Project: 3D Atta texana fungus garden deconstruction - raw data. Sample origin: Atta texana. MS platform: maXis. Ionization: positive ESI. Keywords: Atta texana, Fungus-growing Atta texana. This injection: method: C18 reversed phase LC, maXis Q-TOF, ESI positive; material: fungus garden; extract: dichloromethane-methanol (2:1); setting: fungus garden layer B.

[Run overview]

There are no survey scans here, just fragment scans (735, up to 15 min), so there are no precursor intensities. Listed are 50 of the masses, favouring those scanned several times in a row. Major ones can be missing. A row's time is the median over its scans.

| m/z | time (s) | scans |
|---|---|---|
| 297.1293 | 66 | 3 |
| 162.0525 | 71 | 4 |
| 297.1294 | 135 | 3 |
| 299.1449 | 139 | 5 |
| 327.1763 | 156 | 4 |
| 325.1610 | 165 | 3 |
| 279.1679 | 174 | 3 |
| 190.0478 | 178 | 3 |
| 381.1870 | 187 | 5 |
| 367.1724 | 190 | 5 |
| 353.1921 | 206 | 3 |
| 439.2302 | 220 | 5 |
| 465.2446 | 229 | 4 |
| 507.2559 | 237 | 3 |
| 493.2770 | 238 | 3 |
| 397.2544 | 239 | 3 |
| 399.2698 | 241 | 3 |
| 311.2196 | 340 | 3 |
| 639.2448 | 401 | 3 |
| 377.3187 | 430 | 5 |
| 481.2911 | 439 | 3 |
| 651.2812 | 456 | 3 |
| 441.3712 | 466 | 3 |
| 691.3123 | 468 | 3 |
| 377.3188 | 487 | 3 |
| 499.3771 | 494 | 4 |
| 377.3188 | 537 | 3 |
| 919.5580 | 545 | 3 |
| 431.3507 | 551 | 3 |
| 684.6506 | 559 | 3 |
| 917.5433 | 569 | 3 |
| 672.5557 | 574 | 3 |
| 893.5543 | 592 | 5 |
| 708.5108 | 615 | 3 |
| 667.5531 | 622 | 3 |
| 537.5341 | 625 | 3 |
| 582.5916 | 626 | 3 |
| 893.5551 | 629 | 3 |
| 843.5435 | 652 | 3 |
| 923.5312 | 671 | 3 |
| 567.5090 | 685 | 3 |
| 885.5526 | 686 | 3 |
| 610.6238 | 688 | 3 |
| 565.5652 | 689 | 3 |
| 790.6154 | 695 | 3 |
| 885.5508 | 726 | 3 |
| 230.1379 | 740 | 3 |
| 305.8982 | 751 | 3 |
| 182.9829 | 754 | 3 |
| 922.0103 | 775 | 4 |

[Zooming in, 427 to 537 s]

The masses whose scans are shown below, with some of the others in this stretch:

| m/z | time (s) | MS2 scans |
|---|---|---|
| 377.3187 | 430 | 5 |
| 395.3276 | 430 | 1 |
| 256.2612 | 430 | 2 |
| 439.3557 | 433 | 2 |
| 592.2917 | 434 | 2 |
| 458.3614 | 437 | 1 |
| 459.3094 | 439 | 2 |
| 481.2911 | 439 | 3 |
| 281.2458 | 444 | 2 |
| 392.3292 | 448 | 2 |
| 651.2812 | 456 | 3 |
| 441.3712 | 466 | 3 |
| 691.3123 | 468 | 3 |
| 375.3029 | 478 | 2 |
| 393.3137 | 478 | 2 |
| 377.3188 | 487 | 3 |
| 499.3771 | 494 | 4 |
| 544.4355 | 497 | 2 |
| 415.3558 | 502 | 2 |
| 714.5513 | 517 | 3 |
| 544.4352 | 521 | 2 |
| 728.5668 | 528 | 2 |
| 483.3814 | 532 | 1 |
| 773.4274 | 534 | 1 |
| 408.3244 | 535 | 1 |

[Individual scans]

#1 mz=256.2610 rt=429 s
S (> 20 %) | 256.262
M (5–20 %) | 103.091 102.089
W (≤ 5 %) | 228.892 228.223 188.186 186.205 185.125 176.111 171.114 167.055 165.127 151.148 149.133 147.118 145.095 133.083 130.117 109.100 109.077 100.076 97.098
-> No confident formula. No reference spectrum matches.

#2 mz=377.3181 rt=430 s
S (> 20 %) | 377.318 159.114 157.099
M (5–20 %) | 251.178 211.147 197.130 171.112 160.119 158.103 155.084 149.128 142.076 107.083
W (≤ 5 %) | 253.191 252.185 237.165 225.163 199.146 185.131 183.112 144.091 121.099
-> Tentative composition C28H41+. A better scan would help confirm this. Some main peaks are unassigned, so the spectrum may be mixed.

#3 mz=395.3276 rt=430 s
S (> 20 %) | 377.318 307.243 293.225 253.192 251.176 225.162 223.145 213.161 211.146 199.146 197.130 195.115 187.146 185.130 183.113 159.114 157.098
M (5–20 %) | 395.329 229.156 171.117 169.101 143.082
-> Mass differences fit H2O to 377.318. Fragments with one fitting formula: 171.117 C13H15+, 169.101 C13H13+. Ranked ion formulas (unconfirmed): C26H44NaO+, score 0.40. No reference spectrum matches.

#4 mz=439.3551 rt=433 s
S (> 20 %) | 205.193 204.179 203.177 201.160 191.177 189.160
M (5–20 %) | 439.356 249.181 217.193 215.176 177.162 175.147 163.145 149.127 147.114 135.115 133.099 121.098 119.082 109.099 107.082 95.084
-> Ion formula C30H47O2+; adduct and structure open. A better scan would help confirm this. Some main peaks are unassigned, so the spectrum may be mixed.

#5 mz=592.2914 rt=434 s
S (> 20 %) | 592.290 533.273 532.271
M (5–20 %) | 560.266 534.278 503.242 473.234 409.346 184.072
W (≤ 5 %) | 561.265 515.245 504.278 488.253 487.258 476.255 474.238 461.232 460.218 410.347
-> Likely formula C35H37N5O4 ([M+H]+, ion C35H38N5O4+). Likely class: Tetrapyrroles and derivatives.
Peak assignments:
- 592.290 C35H38N5O4+ precursor
- 560.266 C34H34N5O3+ (CH4O lost)
- 532.271 C33H34N5O2+ (C2H4O2 lost)
- 503.242 C32H31N4O2+ (C3H7NO2 lost)
- 473.234 C31H29N4O+ (C4H9NO3 lost)
- 184.072 C7H10N3O3+

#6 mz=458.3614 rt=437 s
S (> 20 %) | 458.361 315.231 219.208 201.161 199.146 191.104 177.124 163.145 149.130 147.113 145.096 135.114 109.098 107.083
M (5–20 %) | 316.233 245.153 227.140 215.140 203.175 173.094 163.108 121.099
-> Fragments with one fitting formula: 163.108 C6H15N2O3+, 145.096 C6H13N2O2+. No confident formula. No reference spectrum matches.

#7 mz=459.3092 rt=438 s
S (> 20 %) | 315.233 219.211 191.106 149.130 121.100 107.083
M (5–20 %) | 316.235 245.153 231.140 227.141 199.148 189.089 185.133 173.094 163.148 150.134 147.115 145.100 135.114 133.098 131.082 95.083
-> Tentative composition C28H43O5+. A better scan would help confirm this.

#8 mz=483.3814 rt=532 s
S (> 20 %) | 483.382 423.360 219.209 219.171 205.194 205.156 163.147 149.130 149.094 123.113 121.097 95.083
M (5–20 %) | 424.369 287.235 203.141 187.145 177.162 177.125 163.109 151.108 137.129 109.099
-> Ion formula C32H51O3+; adduct and structure open. A better scan would help confirm this. Some main peaks are unassigned, so the spectrum may be mixed.

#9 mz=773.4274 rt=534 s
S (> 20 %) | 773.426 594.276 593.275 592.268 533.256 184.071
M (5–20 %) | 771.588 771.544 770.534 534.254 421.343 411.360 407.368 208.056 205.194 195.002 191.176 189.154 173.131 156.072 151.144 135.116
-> Fragments with one fitting formula: 135.116 C10H15+. No confident formula. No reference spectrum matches.

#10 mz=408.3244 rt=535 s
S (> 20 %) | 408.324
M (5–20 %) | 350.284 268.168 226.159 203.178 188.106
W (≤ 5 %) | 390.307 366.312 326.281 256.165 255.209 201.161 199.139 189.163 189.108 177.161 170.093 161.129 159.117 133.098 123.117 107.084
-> Tentative composition C28H42NO+. A better scan would help confirm this.

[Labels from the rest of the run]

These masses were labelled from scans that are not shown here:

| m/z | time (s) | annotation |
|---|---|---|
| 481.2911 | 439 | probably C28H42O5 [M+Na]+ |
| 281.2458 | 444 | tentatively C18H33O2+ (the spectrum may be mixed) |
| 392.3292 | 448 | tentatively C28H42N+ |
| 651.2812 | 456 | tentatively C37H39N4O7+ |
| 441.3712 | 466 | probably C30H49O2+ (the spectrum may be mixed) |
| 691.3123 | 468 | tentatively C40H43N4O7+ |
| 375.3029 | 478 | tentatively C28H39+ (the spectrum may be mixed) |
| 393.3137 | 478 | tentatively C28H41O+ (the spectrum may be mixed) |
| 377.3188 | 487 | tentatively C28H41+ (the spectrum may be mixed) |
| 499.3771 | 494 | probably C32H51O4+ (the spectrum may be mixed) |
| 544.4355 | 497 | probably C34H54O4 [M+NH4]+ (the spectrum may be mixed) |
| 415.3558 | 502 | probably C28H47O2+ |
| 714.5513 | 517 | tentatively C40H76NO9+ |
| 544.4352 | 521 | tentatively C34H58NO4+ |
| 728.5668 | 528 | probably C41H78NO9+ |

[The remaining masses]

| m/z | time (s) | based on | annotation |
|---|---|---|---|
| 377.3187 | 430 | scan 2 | tentatively C28H41+ (the spectrum may be mixed) |
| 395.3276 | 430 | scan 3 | not assigned |
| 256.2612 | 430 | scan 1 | not assigned |
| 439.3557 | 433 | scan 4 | probably C30H47O2+ (the spectrum may be mixed) |
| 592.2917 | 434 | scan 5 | probably C35H37N5O4 [M+H]+ |
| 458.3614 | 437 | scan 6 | not assigned |
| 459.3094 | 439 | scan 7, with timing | probably [M+H]+ of the molecule that gives 481.2911 (C28H42O5) |
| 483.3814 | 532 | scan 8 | probably C32H51O3+ (the spectrum may be mixed) |
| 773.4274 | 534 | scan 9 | not assigned |
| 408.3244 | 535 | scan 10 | tentatively C28H42NO+ |

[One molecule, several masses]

- At 439 s, 2 masses probably come from one molecule, C28H42O5: 481.2911 [M+Na]+ and 459.3094 [M+H]+.